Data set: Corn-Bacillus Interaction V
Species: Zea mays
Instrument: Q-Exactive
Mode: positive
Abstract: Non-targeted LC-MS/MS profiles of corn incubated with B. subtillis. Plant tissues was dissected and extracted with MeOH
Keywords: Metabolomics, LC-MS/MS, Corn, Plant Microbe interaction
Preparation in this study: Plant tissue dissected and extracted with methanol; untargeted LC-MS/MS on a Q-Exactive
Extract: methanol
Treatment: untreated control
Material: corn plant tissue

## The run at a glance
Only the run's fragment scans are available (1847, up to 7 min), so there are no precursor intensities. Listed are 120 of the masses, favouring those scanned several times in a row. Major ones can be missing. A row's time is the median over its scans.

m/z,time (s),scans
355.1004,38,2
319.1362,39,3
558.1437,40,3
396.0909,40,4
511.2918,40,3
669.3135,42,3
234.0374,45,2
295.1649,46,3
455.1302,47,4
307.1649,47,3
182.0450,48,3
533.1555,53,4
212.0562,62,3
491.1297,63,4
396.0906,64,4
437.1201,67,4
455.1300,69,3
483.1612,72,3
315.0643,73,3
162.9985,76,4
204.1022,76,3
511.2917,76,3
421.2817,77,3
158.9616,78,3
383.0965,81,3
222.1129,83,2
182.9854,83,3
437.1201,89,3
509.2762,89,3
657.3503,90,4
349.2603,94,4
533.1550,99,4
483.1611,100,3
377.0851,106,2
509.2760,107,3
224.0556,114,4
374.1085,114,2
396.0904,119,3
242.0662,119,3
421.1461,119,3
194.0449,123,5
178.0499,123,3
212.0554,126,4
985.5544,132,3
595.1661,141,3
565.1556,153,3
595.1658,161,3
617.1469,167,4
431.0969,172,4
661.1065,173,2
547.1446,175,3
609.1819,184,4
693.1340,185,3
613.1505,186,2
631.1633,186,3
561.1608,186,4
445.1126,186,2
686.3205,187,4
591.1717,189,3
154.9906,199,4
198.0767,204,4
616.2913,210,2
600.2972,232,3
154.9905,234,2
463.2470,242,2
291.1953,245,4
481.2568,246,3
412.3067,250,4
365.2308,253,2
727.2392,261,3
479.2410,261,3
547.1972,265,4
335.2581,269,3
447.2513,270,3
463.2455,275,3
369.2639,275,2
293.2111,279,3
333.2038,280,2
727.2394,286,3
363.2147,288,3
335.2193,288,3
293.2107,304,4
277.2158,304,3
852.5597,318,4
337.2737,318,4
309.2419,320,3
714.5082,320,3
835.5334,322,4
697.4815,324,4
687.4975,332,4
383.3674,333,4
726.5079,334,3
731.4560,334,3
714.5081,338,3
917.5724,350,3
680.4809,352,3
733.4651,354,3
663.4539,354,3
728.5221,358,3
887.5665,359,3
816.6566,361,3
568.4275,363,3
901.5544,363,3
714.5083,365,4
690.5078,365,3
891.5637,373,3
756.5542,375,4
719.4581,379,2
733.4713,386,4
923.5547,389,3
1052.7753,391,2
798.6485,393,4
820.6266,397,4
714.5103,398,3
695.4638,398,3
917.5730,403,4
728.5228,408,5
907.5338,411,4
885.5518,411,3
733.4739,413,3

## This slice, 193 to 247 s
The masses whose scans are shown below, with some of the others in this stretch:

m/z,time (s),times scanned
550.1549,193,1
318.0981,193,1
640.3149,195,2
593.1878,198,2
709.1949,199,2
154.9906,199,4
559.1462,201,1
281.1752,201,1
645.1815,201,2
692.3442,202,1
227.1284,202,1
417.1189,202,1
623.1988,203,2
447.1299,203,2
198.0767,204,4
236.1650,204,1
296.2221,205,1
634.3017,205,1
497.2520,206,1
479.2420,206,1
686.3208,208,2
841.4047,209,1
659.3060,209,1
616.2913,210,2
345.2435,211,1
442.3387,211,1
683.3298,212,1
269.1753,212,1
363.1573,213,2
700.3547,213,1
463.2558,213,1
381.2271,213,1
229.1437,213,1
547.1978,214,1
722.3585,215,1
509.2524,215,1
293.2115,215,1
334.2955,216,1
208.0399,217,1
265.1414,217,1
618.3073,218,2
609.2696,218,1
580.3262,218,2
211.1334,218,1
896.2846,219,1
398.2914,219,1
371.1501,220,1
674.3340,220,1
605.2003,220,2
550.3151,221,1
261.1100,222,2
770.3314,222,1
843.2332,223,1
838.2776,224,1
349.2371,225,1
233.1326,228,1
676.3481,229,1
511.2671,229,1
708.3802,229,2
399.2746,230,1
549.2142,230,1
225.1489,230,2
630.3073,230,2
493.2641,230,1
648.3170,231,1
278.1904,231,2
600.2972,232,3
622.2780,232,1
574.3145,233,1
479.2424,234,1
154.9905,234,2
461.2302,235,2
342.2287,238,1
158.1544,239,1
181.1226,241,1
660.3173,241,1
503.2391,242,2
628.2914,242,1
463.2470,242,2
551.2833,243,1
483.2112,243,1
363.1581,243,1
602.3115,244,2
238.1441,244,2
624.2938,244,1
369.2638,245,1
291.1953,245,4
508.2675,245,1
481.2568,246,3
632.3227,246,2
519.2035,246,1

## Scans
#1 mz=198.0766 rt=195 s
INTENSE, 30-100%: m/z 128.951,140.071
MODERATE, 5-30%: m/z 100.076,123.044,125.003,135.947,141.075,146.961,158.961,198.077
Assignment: Tentative composition C9H12NO4+. The call may need more than this one scan.
Assigned peaks:
  198.077 precursor
  140.071 C7H10NO2+ loss of C2H2O2
  123.044 C7H7O2+ loss of C2H5NO2
  100.076 C5H10NO+ loss of C4H2O3
Possible structures for C9H11NO4 [M+H]+ (probability):
  11% 2-hydroxy-N-(2-hydroxy-4-methoxyphenyl)acetamide, COc1ccc(NC(=O)CO)c(O)c1
  89% other

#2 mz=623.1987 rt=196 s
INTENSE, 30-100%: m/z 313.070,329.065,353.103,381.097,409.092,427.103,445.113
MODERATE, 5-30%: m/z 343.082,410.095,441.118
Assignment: Ion C29H35O15+, likely [M+H]+ of C29H34O15; structure open.
Assigned peaks:
  445.113 C22H21O10+
  441.118 C23H21O9+
  427.103 C22H19O9+
  381.097 C21H17O7+
  353.103 C20H17O6+
  343.082 C18H15O7+
  329.065 C17H13O7+
  313.070 C17H13O6+

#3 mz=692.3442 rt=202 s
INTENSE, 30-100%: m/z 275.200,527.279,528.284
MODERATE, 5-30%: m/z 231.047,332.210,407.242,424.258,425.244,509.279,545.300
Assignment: No confident match or formula.

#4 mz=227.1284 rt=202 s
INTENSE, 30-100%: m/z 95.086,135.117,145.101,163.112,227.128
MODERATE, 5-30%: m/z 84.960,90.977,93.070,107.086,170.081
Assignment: Ion C12H19O4+, likely [M+H]+ of C12H18O4; structure open.
Assigned peaks:
  227.128 precursor
  163.112 C11H15O+ loss of CH2O2 + H2O
  145.101 C11H13+
  135.117 C10H15+ loss of C2H4O4
  107.086 C8H11+
  95.086 C7H11+
  93.070 C7H9+

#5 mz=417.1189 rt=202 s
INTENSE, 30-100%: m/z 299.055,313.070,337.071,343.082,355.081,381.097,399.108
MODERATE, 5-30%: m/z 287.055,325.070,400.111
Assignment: Tentatively CC1OC(c2c(O)cc(O)c3c(=O)cc(-c4ccc(O)c(O)c4)oc23)CC(O)C1O or a related isomer (C21H20O9, [M+H]+).
Assigned peaks:
  399.108 C21H19O8+ loss of H2O
  381.097 C21H17O7+ loss of 2 H2O
  355.081 C19H15O7+ loss of C2H6O2
  343.082 C18H15O7+ loss of C3H6O2
  337.071 C19H13O6+
  325.070 C18H13O6+ loss of C3H8O3
  313.070 C17H13O6+
  299.055 C16H11O6+
  287.055 C15H11O6+
Possible structures for C21H20O9 [M+H]+ (probability):
  13% CC1OC(c2c(O)cc(O)c3c(=O)cc(-c4ccc(O)c(O)c4)oc23)CC(O)C1O
  4% CC1OC(c2c(O)cc3oc(-c4ccc(O)c(O)c4)cc(=O)c3c2O)CC(O)C1O
  83% other

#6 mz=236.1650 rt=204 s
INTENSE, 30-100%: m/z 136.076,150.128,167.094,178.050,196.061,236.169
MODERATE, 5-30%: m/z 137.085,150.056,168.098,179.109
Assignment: Fragments with one fitting formula: 150.128 C10H16N+, 136.076 C8H10NO+.

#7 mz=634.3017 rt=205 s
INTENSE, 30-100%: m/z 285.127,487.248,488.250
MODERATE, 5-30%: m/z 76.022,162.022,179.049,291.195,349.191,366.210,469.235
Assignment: Ion C28H48N3O11S+, likely [M+H]+ of C28H47N3O11S; structure open.
Assigned peaks:
  487.248 C23H39N2O7S+
  366.210 C20H32NO3S+
  291.195 C18H27O3+
  162.022 C5H8NO3S+
  76.022 C2H6NS+
Possible structures for C28H47N3O11S [M+H]+ (probability):
  15% CCCCCC(O)C=CC1C(SCC(NC(=O)CCC(N)C(=O)O)C(=O)NCC(=O)O)CC(O)C1CC(O)CCC(=O)O (in silico)
  85% other

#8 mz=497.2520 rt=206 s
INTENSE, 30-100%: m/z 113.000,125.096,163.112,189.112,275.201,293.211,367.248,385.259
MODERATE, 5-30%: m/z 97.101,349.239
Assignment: Fragments with one fitting formula: 163.112 C11H15O+, 125.096 C8H13O+, 97.101 C7H13+. Tentative formulas, best first: C27H38NaO7+ 0.11.

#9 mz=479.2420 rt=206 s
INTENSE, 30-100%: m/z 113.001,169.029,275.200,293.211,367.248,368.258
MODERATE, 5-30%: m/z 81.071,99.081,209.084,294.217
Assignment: Fragments with one fitting formula: 99.081 C6H11O+.

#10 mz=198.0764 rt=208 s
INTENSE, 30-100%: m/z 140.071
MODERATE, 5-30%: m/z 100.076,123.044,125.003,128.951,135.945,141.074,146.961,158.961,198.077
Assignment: Tentative composition C9H12NO4+. The call may need more than this one scan.
Assigned peaks:
  198.077 precursor
  140.071 C7H10NO2+ loss of C2H2O2
  123.044 C7H7O2+ loss of C2H5NO2
  100.076 C5H10NO+ loss of C4H2O3
Possible structures for C9H11NO4 [M+H]+ (probability):
  12% 2-hydroxy-N-(2-hydroxy-4-methoxyphenyl)acetamide, COc1ccc(NC(=O)CO)c(O)c1
  88% other

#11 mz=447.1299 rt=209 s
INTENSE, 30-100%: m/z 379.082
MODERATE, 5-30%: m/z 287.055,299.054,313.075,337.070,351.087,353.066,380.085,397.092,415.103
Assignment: Ion C22H23O10+, likely [M+H]+ of C22H22O10; structure open.
Assigned peaks:
  415.103 C21H19O9+ loss of CH4O
  397.092 C21H17O8+
  379.082 C21H15O7+
  353.066 C19H13O7+
  351.087 C20H15O6+
  337.070 C19H13O6+
  299.054 C16H11O6+
  287.055 C15H11O6+

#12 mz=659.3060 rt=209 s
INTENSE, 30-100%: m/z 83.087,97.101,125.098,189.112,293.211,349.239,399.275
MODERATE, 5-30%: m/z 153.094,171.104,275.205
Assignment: Fragments with one fitting formula: 97.101 C7H13+.

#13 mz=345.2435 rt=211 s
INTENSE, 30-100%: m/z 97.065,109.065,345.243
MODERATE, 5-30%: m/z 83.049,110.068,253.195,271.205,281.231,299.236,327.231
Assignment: [M+H]+ of C22H32O3; best candidate, uncertain: 3-oxo-23,24-bisnor-4-cholenoate, CC(C(=O)O)C1CCC2C3CCC4=CC(=O)CCC4(C)C3CCC12C.
Assigned peaks:
  345.243 precursor
  327.231 C22H31O2+ loss of H2O
  299.236 C21H31O+ loss of CH2O2
  271.205 C19H27O+ loss of C3H6O2
  253.195 C19H25+ loss of C3H8O3
  109.065 C7H9O+
  97.065 C6H9O+
  83.049 C5H7O+
Possible structures for C22H32O3 [M+H]+ (probability):
  56% 3-oxo-23,24-bisnor-4-cholenoate, CC(C(=O)O)C1CCC2C3CCC4=CC(=O)CCC4(C)C3CCC12C
  6% CC(O)(C=O)C1CCC2C3CCC4=CC(=O)CCC4(C)C3CCC21C
  4% Testosterone propionate, CCC(=O)OC1CCC2C3CC=C4CC(=O)CCC4(C)C3CCC12C
  34% other

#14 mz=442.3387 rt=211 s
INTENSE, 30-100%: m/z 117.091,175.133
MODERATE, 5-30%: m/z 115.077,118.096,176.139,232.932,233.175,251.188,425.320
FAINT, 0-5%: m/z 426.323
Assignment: Tentatively PPG (7), CC(O)COC(C)COC(C)COC(C)COC(C)COC(C)COC(C)CO or a related isomer (C21H44O8, [M+NH4]+). This ion alone may not settle the call.
Assigned peaks:
  233.175 C12H25O4+
  175.133 C9H19O3+
  117.091 C6H13O2+

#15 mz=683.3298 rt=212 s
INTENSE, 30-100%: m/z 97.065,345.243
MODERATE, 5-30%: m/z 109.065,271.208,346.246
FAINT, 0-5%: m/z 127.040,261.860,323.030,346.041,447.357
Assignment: Fragments with one fitting formula: 109.065 C7H9O+, 97.065 C6H9O+.

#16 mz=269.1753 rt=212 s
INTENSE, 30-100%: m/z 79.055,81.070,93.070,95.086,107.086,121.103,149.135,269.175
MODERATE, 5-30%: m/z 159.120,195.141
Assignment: The ion is C15H25O4+. A better scan would help confirm this.
Assigned peaks:
  269.175 precursor
  107.086 C8H11+
  95.086 C7H11+
  93.070 C7H9+
  81.070 C6H9+
  79.055 C6H7+

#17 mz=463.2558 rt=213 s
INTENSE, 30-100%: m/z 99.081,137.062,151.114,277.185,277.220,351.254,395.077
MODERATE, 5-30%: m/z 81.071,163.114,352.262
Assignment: Fragments with one fitting formula: 99.081 C6H11O+.

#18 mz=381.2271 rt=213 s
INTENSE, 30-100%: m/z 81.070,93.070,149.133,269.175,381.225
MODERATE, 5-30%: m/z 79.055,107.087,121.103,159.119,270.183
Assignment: Tentative composition C21H33O6+. A better scan would help confirm this.
Assigned peaks:
  381.225 precursor
  269.175 C15H25O4+
  149.133 C11H17+
  93.070 C7H9+
  81.070 C6H9+
  79.055 C6H7+

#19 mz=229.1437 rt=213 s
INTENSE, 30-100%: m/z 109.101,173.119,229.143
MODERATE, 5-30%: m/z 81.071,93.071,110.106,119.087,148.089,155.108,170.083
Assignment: Tentative composition C12H21O4+. This ion alone may not settle the call.
Assigned peaks:
  229.143 precursor
  148.089 C10H12O+•
  109.101 C8H13+
  93.071 C7H9+
  81.071 C6H9+

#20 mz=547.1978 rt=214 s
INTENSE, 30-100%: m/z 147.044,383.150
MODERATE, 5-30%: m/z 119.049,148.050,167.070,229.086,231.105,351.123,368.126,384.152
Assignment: Ion C31H31O9+, likely [M+H]+ of C31H30O9; structure open.
Assigned peaks:
  383.150 C22H23O6+
  351.123 C21H19O5+
  229.086 C14H13O3+
  167.070 C9H11O3+
  147.044 C9H7O2+
  119.049 C8H7O+

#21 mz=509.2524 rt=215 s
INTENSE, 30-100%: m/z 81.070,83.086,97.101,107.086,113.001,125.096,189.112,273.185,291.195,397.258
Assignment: Fragments with one fitting formula: 125.096 C8H13O+, 107.086 C8H11+, 97.101 C7H13+, 81.070 C6H9+.

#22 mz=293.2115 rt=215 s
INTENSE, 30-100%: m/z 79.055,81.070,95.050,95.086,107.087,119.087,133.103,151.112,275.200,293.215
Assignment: The ion is C18H29O3+. A better scan would help confirm this.

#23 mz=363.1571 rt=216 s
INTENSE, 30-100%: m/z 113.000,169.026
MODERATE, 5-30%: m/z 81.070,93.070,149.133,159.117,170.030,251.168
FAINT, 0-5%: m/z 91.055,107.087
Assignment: Fragments with one fitting formula: 159.117 C12H15+, 149.133 C11H17+, 93.070 C7H9+, 81.070 C6H9+.

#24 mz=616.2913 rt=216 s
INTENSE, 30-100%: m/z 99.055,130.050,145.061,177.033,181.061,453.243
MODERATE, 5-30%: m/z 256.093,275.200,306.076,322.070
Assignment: Fragments with one fitting formula: 145.061 C5H9N2O3+, 130.050 C5H8NO3+, 99.055 C4H7N2O+.

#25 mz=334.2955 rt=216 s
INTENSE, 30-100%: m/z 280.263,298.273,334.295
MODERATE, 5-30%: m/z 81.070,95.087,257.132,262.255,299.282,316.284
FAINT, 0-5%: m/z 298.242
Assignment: Tentative composition C18H40NO4+.
Assigned peaks:
  334.295 precursor
  316.284 C18H38NO3+ loss of H2O
  298.273 C18H36NO2+ loss of 2 H2O
  280.263 C18H34NO+ loss of 3 H2O
  95.087 C7H11+
  81.070 C6H9+

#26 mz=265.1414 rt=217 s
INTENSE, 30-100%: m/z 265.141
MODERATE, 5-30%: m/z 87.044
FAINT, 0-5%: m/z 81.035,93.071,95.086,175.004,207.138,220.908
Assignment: Ion C13H22NaO4+, likely [M+Na]+ of C13H22O4; structure open. This ion alone may not settle the call.
Assigned peaks:
  265.141 precursor
  207.138 C13H19O2+
  95.086 C7H11+
  87.044 C4H7O2+

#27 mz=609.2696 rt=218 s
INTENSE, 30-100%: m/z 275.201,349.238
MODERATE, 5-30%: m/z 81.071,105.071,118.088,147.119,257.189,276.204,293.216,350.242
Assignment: Ion C27H46O13P+, likely [M+H]+ of C27H45O13P; structure open.
Assigned peaks:
  349.238 C21H33O4+
  275.201 C18H27O2+
  257.189 C18H25O+
  81.071 C6H9+

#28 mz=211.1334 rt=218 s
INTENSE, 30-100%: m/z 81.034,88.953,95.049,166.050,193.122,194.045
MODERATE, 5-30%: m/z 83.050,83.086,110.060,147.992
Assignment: The ion is C12H19O3+. A better scan would help confirm this. Much of the strong signal is not assigned to this ion.

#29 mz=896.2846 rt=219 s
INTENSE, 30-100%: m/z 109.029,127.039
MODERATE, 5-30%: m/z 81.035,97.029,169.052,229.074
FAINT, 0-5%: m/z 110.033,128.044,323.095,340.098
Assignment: Tentative composition C40H50NO22+. A better scan would help confirm this.
Assigned peaks:
  340.098 C22H14NO3+
  229.074 C13H11NO3+•
  169.052 C11H7NO+•
  127.039 C6H7O3+
  109.029 C6H5O2+
  97.029 C5H5O2+
  81.035 C5H5O+

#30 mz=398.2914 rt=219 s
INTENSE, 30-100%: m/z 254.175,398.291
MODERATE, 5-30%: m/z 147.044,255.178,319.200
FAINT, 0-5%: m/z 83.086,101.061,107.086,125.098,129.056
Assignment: Fragments with one fitting formula: 107.086 C8H11+. Tentative formulas, best first: C22H40NO5+ 0.24.

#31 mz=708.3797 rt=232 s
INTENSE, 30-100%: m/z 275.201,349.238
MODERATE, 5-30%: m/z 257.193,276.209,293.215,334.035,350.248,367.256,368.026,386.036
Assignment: The ion is C33H58NO15+. Likely class: Fatty Acyls.
Assigned peaks:
  386.036 C14H12NO12+
  368.026 C14H10NO11+
  350.248 C24H32NO+
  349.238 C21H33O4+
  276.209 C18H28O2+•
  275.201 C18H27O2+

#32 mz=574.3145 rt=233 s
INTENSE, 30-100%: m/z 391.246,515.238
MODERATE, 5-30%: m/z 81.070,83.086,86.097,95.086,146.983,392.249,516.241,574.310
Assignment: A weak lead: LPC 18:2;O2, C26H50NO9P, [M+Na]+.
Assigned peaks:
  574.310 precursor
  515.238 C23H41NaO9P+ loss of C3H9N
  391.246 C21H36NaO5+
  146.983 C4H4O4P+
  95.086 C7H11+
  86.097 C5H12N+
  83.086 C6H11+
  81.070 C6H9+

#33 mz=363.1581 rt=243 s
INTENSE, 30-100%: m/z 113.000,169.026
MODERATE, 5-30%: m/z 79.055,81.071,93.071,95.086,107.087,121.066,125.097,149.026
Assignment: Fragments with one fitting formula: 125.097 C8H13O+, 79.055 C6H7+.

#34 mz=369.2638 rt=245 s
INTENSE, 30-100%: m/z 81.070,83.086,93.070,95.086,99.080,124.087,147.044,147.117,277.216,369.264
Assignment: Tentative composition C21H37O5+.
Assigned peaks:
  369.264 precursor
  277.216 C18H29O2+ loss of C3H8O3
  147.117 C11H15+
  147.044 C9H7O2+
  99.080 C6H11O+
  95.086 C7H11+
  93.070 C7H9+
  83.086 C6H11+
  81.070 C6H9+

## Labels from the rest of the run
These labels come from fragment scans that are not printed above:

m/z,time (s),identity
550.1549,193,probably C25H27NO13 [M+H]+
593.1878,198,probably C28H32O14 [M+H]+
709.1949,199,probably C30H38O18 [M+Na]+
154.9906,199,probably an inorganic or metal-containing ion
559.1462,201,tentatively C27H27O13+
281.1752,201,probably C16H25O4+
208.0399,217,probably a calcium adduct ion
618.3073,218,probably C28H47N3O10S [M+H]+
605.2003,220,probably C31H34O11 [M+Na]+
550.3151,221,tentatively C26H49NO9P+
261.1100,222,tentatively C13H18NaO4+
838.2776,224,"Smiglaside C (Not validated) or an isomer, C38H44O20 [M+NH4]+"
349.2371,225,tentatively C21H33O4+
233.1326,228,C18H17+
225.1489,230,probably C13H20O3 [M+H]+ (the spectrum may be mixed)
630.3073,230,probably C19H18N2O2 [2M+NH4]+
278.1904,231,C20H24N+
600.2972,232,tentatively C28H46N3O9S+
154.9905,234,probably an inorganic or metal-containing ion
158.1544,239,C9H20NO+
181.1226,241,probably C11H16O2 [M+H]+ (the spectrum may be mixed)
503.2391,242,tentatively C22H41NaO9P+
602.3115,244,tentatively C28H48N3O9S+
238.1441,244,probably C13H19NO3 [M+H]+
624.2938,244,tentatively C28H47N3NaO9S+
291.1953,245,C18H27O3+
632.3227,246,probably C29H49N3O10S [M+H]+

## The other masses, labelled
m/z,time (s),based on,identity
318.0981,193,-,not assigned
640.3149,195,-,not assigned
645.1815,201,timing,probably [M+Na]+ of the molecule that gives 623.1988 (C29H34O15)
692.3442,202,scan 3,not assigned
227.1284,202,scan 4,probably C12H18O4 [M+H]+
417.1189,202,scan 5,"tentatively CC1OC(c2c(O)cc(O)c3c(=O)cc(-c4ccc(O)c(O)c4)oc23)CC(O)C1O or an isomer, C21H20O9 [M+H]+"
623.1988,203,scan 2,probably C29H34O15 [M+H]+
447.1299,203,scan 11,probably C22H22O10 [M+H]+
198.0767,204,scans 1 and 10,tentatively C9H12NO4+
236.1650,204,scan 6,not assigned
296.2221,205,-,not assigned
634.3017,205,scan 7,probably C28H47N3O11S [M+H]+
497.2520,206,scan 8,not assigned
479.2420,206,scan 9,not assigned
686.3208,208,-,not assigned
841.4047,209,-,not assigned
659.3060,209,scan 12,not assigned
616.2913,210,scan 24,not assigned
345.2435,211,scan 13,"tentatively 3-oxo-23,24-bisnor-4-cholenoate, C22H32O3 [M+H]+"
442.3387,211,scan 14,"tentatively PPG (7) or an isomer, C21H44O8 [M+NH4]+, usually a lab contaminant"
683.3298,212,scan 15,not assigned
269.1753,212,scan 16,probably C15H25O4+
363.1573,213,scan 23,not assigned
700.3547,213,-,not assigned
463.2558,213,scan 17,not assigned
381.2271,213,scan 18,tentatively C21H33O6+
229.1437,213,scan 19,tentatively C12H21O4+
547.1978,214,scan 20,probably C31H30O9 [M+H]+
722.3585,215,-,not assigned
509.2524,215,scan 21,not assigned
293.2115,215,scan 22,probably C18H29O3+
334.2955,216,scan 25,tentatively C18H40NO4+
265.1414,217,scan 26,probably C13H22O4 [M+Na]+
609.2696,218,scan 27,probably C27H45O13P [M+H]+
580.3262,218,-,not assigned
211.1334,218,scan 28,probably C12H19O3+ (the spectrum may be mixed)
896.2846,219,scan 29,tentatively C40H50NO22+
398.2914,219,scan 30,not assigned
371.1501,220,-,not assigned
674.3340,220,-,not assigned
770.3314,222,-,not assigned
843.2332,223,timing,probably [M+Na]+ of the molecule that gives 838.2776 (Smiglaside C (Not validated) or an isomer)
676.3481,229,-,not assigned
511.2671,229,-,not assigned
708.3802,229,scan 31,C33H58NO15+
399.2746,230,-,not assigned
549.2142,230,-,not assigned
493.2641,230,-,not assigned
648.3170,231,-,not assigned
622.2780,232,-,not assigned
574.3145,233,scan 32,"tentatively LPC 18:2;O2, C26H50NO9P [M+Na]+"
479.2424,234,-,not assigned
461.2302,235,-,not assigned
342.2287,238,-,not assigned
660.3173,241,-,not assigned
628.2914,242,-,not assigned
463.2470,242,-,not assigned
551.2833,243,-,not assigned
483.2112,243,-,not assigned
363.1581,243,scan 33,not assigned
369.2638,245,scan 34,tentatively C21H37O5+
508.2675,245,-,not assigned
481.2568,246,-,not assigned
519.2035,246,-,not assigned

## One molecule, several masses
- At 203 s, 2 masses probably come from one molecule, C29H34O15: 623.1988 [M+H]+ and 645.1815 [M+Na]+.
- At 224 s, 2 masses probably come from one molecule, Smiglaside C (Not validated) or an isomer (C38H44O20): 838.2776 [M+NH4]+ and 843.2332 [M+Na]+.